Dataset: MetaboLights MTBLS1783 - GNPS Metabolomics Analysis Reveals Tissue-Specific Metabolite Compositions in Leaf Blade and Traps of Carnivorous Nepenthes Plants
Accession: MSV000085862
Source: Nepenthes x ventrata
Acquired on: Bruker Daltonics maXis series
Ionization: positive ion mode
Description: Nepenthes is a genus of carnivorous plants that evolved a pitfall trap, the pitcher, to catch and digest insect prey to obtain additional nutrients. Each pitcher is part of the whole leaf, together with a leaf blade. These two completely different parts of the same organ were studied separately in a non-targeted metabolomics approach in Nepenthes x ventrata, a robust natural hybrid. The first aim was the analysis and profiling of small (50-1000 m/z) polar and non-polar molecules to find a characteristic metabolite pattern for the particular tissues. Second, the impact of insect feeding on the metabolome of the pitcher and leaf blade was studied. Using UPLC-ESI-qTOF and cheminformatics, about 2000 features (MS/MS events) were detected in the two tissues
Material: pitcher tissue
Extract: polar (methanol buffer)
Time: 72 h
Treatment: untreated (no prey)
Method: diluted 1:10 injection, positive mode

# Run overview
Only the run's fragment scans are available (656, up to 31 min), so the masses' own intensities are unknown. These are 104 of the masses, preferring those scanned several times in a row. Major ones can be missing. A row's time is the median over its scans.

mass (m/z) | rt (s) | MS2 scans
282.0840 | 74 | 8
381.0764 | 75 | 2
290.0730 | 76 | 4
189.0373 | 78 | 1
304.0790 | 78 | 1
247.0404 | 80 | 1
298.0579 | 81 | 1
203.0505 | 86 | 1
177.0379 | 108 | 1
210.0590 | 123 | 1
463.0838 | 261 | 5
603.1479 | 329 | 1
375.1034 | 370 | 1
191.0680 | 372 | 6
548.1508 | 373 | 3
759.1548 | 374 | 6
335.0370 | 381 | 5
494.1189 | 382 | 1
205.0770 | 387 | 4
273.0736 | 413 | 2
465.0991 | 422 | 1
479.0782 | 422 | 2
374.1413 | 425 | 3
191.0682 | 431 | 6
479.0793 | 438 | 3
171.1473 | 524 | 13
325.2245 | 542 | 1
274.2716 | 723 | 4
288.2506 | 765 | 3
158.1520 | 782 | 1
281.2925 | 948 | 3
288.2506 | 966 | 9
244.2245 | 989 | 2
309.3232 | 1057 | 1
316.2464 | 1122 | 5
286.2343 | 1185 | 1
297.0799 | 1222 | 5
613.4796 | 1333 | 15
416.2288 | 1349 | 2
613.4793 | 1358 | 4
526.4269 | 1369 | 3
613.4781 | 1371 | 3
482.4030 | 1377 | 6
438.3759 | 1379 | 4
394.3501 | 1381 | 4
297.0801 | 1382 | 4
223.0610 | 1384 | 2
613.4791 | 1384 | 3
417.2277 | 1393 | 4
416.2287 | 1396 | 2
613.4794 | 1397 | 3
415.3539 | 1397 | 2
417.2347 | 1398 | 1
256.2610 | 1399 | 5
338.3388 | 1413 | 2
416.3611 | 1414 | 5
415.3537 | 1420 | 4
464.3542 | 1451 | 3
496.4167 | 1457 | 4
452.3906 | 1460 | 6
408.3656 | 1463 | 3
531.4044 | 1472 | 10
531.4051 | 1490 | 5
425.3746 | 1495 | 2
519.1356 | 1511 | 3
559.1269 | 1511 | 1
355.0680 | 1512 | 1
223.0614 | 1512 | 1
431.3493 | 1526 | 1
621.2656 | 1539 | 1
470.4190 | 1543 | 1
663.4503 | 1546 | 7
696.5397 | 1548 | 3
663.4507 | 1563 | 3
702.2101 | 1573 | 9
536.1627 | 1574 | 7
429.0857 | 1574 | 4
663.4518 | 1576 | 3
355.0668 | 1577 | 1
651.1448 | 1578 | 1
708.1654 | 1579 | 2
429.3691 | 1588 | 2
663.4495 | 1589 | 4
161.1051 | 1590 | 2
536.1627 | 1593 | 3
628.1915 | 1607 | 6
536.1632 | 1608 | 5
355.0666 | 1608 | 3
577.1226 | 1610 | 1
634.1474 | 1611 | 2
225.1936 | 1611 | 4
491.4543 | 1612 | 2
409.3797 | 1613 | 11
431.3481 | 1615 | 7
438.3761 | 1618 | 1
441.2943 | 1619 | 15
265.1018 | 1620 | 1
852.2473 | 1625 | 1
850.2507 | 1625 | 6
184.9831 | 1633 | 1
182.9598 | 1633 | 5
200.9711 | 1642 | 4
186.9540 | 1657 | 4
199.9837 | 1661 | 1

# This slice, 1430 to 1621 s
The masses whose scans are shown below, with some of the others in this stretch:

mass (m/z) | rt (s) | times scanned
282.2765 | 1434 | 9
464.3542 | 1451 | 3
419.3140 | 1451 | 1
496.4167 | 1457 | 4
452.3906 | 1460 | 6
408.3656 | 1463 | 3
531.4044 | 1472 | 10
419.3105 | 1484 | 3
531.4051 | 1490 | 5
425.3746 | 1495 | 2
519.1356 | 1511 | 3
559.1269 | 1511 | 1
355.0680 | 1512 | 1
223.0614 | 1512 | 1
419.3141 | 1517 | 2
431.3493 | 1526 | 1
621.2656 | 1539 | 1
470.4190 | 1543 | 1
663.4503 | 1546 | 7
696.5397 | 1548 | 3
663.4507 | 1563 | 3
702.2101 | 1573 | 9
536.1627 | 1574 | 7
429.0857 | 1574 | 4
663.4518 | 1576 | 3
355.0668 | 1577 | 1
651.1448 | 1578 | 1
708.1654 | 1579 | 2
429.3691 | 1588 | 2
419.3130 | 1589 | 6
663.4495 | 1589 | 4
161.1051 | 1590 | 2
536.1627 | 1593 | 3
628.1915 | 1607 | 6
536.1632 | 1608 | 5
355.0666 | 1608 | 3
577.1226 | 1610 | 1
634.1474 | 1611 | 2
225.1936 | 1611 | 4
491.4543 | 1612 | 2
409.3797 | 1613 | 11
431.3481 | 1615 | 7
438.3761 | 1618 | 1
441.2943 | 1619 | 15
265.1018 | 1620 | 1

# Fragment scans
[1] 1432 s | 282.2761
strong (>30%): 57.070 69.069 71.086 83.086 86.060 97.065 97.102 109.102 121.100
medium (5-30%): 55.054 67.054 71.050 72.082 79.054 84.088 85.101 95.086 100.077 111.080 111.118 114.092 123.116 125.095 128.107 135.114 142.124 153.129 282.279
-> C18H36NO+; most likely C18H35NO as [M+H]+. No structure assigned. Confidence 0.76. Likely class: Fatty Acyls.
Peak formulas, by exact mass: 55.054 C4H7+; 57.070 C4H9+; 67.054 C5H7+; 69.069 C5H9+; 71.086 C5H11+; 72.082 C4H10N+; 79.054 C6H7+; 83.086 C6H11+; 85.101 C6H13+; 86.060 C4H8NO+; 95.086 C7H11+; 97.065 C6H9O+; 97.102 C7H13+; 111.080 C7H11O+; 111.118 C8H15+; 114.092 C6H12NO+; 121.100 C9H13+; 123.116 C9H15+; 125.095 C8H13O+; 128.107 C7H14NO+; 282.279 precursor

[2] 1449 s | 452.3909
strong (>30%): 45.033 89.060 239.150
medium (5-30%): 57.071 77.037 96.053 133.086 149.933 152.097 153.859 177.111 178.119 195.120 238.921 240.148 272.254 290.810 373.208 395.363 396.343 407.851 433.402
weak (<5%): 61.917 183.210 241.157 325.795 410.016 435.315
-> Best ion formula, uncertain: C24H54NO6+. This scan alone may not settle the call. Confidence 0.73.
Structure candidates for C24H50O6 [M+NH4]+, most likely first: CCCCCCCCCCCCCCOCCOCCOCCOCCOCCO 27%; CCCCCCCOCCOCCOCCOCCOCCOCCCCCCC 6%; other 67%
Peak formulas, by exact mass: 45.033 C2H5O+; 57.071 C4H9+; 183.210 C13H27+; 239.150 C10H23O6+

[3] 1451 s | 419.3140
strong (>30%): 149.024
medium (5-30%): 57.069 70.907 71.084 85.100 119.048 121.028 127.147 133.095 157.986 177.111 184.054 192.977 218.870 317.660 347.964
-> Candidate ion formulas, none certain: C26H43O4+ 0.62. If right, neutral C26H42O4, [M+H]+. Under C26H43O4+: assigned ions: 149.024 C8H5O3+, 121.028 C7H5O2+, 119.048 C8H7O+, 85.100 C6H13+, 57.069 C4H9+. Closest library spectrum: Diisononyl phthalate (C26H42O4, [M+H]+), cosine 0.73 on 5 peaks; too weak to name it.

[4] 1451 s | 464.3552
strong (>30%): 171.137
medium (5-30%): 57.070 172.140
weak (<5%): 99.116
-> Tentatively Tetraethylene glycol di(2-ethylhexanoate), CCCCC(CC)C(=O)OCCOCCOCCOCCOC(=O)C(CC)CCCC (C24H46O7, [M+NH4]+). Confidence 0.64.
Structure candidates for C24H46O7 [M+NH4]+, most likely first: Tetraethylene glycol di(2-ethylhexanoate), CCCCC(CC)C(=O)OCCOCCOCCOCCOC(=O)C(CC)CCCC 64%; other 36%
Peak formulas, by exact mass: 57.070 C4H9+; 99.116 C7H15+; 171.137 C10H19O2+

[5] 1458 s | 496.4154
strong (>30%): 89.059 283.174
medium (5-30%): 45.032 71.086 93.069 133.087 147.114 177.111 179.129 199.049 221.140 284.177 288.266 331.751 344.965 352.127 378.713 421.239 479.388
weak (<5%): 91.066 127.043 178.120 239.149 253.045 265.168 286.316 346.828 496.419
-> Best ion formula, uncertain: C26H58NO7+. Confidence 0.67.
Structure candidates for C26H54O7 [M+NH4]+, most likely first: 3,6,9,12,15,18-Hexaoxadotriacontan-1-ol, CCCCCCCCCCCCCCOCCOCCOCCOCCOCCOCCO 17%; CCCCCCCCCCCCC(C)OCCOCCOCCOCCOCCOCCO (in silico) 7%; other 76%
Peak formulas, by exact mass: 45.032 C2H5O+; 71.086 C5H11+; 93.069 C7H9+; 283.174 C12H27O7+; 496.419 precursor

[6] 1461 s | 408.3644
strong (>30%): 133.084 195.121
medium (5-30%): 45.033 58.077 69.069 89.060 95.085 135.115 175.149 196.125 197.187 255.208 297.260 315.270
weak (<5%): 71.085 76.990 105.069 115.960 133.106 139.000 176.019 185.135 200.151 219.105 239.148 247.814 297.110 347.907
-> C22H50NO5+; most likely C22H46O5 as [M+NH4]+. No structure assigned. Confidence 0.78. Likely class: Organooxygen compounds. This scan alone may not settle the call.
Structure candidates for C22H46O5 [M+NH4]+, most likely first: 2-[2-[2-(2-tetradecoxyethoxy)ethoxy]ethoxy]ethanol, CCCCCCCCCCCCCCOCCOCCOCCOCCO 24%; other 76%
Peak formulas, by exact mass: 45.033 C2H5O+; 69.069 C5H9+; 71.085 C5H11+; 95.085 C7H11+; 105.069 C8H9+; 135.115 C10H15+; 175.149 C13H19+; 195.121 C8H19O5+

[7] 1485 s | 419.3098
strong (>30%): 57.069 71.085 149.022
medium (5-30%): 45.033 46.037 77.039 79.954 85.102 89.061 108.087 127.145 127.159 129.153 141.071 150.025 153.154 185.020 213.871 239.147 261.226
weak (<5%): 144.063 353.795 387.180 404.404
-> Best ion formula, uncertain: C24H44NaO4+. This scan alone may not settle the call.

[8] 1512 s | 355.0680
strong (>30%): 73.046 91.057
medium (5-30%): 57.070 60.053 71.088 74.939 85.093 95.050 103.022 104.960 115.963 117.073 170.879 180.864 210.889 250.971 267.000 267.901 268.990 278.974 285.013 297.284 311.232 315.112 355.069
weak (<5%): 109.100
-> Likely siloxane background ion. This scan alone may not settle the call. Confidence 0.93.

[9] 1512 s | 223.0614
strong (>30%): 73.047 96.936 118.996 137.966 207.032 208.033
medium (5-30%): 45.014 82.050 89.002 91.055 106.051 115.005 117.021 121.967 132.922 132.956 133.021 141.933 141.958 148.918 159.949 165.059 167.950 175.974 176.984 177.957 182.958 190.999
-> By mass alone: 91.055 C7H7+.

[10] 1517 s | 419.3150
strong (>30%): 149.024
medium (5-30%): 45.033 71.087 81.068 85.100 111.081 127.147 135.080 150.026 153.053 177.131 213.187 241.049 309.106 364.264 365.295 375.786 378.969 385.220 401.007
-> C26H43O4+; most likely C26H42O4 as [M+H]+. No structure assigned. Confidence 0.71. Likely class: Benzene and substituted derivatives.
Structure candidates for C26H42O4 [M+H]+, most likely first: Diisononyl phthalate, CC(C)CCCCCCOC(=O)c1ccccc1C(=O)OCCCCCCC(C)C 7%; bis(4,6-dimethylheptyl) benzene-1,2-dicarboxylate, CC(C)CC(C)CCCOC(=O)c1ccccc1C(=O)OCCCC(C)CC(C)C 3%; Octyl decyl phthalate, CCCCCCCCCCOC(=O)c1ccccc1C(=O)OCCCCCCCC 3%; other 87%
Peak formulas, by exact mass: 45.033 C2H5O+; 85.100 C6H13+; 111.081 C7H11O+; 127.147 C9H19+; 135.080 C9H11O+; 149.024 C8H5O3+; 153.053 C8H9O3+

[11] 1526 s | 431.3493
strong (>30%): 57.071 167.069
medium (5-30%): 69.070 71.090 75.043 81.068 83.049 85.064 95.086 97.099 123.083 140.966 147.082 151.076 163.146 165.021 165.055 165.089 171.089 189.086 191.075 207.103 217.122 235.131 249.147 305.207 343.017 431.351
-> Best ion formula, uncertain: C28H47O3+. Confidence 0.80.
Peak formulas, by exact mass: 57.071 C4H9+; 69.070 C5H9+; 75.043 C3H7O2+; 83.049 C5H7O+; 85.064 C5H9O+; 95.086 C7H11+; 151.076 C9H11O2+; 165.055 C9H9O3+; 167.069 C9H11O3+; 217.122 C14H17O2+; 235.131 C14H19O3+; 249.147 C15H21O3+; 431.351 precursor

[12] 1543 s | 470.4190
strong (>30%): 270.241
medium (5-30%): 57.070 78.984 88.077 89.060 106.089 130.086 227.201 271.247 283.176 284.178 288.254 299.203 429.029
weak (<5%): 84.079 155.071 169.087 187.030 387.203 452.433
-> Tentatively 2-[dodecanoyl(2-hydroxyethyl)amino]ethyl dodecanoate, CCCCCCCCCCCC(=O)OCCN(CCO)C(=O)CCCCCCCCCCC or a related isomer (C28H55NO4, [M+H]+). Confidence 0.64. Likely class: Fatty Acyls.
Peak formulas, by exact mass: 57.070 C4H9+; 88.077 C4H10NO+; 130.086 C6H12NO2+; 227.201 C14H27O2+; 270.241 C16H32NO2+; 288.254 C16H34NO3+

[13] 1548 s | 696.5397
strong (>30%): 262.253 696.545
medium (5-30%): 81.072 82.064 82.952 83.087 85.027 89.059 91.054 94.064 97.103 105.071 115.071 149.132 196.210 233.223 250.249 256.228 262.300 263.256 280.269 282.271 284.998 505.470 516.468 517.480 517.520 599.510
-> Probably HexCer 34:3;O2, C40H73NO8, as [M+H]+. Confidence 0.74.
Peak formulas, by exact mass: 91.054 C7H7+; 94.064 C6H8N+; 149.132 C11H17+; 256.228 C15H30NO2+; 262.253 C18H32N+; 516.468 C38H60+•; 517.480 C31H65O5+; 696.545 precursor

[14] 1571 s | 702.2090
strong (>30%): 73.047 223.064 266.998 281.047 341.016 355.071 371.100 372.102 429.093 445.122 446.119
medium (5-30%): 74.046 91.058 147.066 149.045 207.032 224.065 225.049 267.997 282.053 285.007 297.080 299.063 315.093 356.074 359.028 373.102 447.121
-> Likely siloxane background ion. Confidence 0.95.

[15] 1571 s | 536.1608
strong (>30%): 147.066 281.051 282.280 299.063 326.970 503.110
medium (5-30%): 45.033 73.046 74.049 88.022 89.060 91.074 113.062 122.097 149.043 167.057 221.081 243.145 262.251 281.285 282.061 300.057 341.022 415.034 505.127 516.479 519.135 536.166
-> Losses from the precursor: NH3 to 519.135. By mass alone: 122.097 C8H12N+, 91.074 C4H11O2+, 89.060 C4H9O2+, 45.033 C2H5O+.

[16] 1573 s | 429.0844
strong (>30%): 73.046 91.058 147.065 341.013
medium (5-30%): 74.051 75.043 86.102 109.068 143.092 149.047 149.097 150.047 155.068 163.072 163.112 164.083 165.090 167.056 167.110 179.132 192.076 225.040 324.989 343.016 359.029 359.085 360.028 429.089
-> Likely siloxane background ion. Confidence 0.95.

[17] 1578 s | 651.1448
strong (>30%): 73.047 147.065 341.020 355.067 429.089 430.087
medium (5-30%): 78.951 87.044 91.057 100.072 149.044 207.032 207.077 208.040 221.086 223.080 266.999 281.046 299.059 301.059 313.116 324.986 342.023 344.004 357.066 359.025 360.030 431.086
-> Likely siloxane background ion. Confidence 0.53.

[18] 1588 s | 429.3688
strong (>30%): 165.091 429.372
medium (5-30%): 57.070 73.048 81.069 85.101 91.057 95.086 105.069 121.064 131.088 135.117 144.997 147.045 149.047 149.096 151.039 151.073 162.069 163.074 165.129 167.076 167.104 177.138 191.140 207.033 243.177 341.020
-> Composition C29H49O2+; not identified further. This scan alone may not settle the call. Confidence 0.90.
Structure candidates, most likely first: C=C(C)CCCC(C)CCCC(C)CCCC1(C)CCc2c(C)c(O)c(C)c(C)c2O1 as [M+H]+ 15%; Cc1c(O)c(C)c2c(c1CO)OC(C)(CCCC(C)CCCC(C)CCCC(C)C)CC2 as [M+H-H2O]+ 7%; Tocopherylquinone, CC1=C(C)C(=O)C(CCC(C)(O)CCCC(C)CCCC(C)CCCC(C)C)=C(C)C1=O as [M+H-H2O]+ 4%; other 74%
Peak formulas, by exact mass: 57.070 C4H9+; 81.069 C6H9+; 85.101 C6H13+; 95.086 C7H11+; 105.069 C8H9+; 121.064 C8H9O+; 135.117 C10H15+; 147.045 C9H7O2+; 149.096 C10H13O+; 163.074 C10H11O2+; 165.091 C10H13O2+; 429.372 precursor

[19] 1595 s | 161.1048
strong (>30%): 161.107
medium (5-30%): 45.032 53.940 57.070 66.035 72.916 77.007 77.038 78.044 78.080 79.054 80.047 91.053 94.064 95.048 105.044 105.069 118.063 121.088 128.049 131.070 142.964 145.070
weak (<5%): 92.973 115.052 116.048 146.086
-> Losses from the precursor: C2H7N to 116.048, C4H8 to 105.044. By mass alone: 94.064 C6H8N+, 79.054 C6H7+, 66.035 C4H4N+, 57.070 C4H9+.

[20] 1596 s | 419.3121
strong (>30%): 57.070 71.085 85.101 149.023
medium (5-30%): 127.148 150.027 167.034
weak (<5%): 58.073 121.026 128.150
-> Candidate ion formulas, none certain: C26H43O4+ 0.57. Under C26H43O4+: fragment formulas: 167.034 C8H7O4+, 149.023 C8H5O3+, 127.148 C9H19+, 85.101 C6H13+, 71.085 C5H11+, 57.070 C4H9+. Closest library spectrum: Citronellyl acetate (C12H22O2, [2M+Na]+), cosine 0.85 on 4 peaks; too weak to name it. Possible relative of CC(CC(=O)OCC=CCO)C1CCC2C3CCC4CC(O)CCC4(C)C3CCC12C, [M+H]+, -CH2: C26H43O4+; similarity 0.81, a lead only.

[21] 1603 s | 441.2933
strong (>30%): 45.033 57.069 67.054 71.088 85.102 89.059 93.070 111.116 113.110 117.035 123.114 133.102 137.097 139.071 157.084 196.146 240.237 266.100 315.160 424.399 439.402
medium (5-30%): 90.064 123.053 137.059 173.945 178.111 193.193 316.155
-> By mass alone: 137.097 C9H13O+, 111.116 C8H15+, 93.070 C7H9+, 89.059 C4H9O2+, 85.102 C6H13+, 67.054 C5H7+, 57.069 C4H9+, 45.033 C2H5O+.

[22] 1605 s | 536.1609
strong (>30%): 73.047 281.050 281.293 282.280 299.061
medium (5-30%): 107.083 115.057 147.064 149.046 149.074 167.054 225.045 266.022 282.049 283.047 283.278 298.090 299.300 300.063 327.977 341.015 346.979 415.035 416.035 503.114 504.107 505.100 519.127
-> Unknown.

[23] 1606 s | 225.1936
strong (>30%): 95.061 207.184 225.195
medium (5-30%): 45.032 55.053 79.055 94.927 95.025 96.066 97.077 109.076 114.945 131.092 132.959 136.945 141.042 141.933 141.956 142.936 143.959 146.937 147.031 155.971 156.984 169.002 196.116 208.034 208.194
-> C13H25N2O+; most likely C13H24N2O as [M+H]+. No structure assigned. This scan alone may not settle the call. Confidence 0.76.
Peak formulas, by exact mass: 55.053 C4H7+; 79.055 C6H7+; 95.061 C5H7N2+; 97.077 C5H9N2+; 109.076 C6H9N2+; 207.184 C13H23N2+ (H2O lost); 225.195 precursor

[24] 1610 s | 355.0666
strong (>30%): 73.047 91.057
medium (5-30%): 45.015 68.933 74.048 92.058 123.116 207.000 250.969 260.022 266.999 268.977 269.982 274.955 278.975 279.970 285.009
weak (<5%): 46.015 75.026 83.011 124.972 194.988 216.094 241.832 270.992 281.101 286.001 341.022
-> Likely siloxane background ion. Confidence 0.95.

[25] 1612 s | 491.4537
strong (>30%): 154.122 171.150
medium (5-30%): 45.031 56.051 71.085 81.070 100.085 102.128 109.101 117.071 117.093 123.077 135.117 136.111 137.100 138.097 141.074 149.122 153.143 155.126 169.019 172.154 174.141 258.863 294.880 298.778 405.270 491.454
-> By mass alone: 171.150 C9H19N2O+, 135.117 C10H15+, 117.071 C9H9+, 109.101 C8H13+, 102.128 C6H16N+, 81.070 C6H9+, 71.085 C5H11+, 56.051 C3H6N+. Candidate ion formulas, none certain: C31H59N2O2+ 0.24.

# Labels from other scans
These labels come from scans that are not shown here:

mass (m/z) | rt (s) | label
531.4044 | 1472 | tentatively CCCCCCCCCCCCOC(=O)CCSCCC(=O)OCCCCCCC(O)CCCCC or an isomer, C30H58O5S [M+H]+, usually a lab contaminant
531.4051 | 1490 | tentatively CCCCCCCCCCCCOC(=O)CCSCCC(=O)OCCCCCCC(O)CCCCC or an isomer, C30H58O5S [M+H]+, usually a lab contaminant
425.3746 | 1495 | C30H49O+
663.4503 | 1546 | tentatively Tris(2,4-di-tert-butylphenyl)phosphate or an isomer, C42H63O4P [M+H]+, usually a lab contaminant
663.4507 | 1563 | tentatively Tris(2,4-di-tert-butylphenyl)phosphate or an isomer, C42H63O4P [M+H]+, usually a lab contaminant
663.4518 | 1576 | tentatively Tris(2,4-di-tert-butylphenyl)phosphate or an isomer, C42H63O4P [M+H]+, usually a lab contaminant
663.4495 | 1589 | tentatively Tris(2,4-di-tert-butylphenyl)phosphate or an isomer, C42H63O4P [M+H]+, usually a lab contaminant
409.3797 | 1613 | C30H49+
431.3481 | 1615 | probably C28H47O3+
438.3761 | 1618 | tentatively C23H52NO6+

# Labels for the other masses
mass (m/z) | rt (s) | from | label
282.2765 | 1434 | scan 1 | probably C18H35NO [M+H]+
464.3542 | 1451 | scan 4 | tentatively Tetraethylene glycol di(2-ethylhexanoate), C24H46O7 [M+NH4]+, usually a lab contaminant
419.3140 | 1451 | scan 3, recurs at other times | unknown (perhaps background, or a peak's tail)
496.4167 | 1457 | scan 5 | tentatively C26H58NO7+
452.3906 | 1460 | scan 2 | tentatively C24H54NO6+
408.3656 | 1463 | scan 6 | probably C22H46O5 [M+NH4]+
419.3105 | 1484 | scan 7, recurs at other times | tentatively C24H44NaO4+ (perhaps background, or a peak's tail)
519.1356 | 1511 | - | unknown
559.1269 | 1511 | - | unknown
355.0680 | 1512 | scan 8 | probably a siloxane background ion
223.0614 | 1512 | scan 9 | unknown
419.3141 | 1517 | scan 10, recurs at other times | probably C26H42O4 [M+H]+ (perhaps background, or a peak's tail)
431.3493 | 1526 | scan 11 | tentatively C28H47O3+
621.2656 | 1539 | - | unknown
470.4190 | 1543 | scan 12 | tentatively 2-[dodecanoyl(2-hydroxyethyl)amino]ethyl dodecanoate or an isomer, C28H55NO4 [M+H]+, usually a lab contaminant
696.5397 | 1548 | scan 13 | likely HexCer 34:3;O2, C40H73NO8 [M+H]+
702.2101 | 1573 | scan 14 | probably a siloxane background ion
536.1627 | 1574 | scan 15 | unknown
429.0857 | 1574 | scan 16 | probably a siloxane background ion
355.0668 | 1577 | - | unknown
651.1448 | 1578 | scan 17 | probably a siloxane background ion
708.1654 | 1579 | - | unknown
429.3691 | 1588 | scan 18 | probably C29H49O2+
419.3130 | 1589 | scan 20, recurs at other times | unknown (perhaps background, or a peak's tail)
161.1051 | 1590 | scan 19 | unknown
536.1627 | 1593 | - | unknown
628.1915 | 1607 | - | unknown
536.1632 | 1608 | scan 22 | unknown
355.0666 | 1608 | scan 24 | probably a siloxane background ion
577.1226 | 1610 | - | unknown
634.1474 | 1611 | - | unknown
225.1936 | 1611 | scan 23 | probably C13H24N2O [M+H]+
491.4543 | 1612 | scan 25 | unknown
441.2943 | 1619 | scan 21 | unknown
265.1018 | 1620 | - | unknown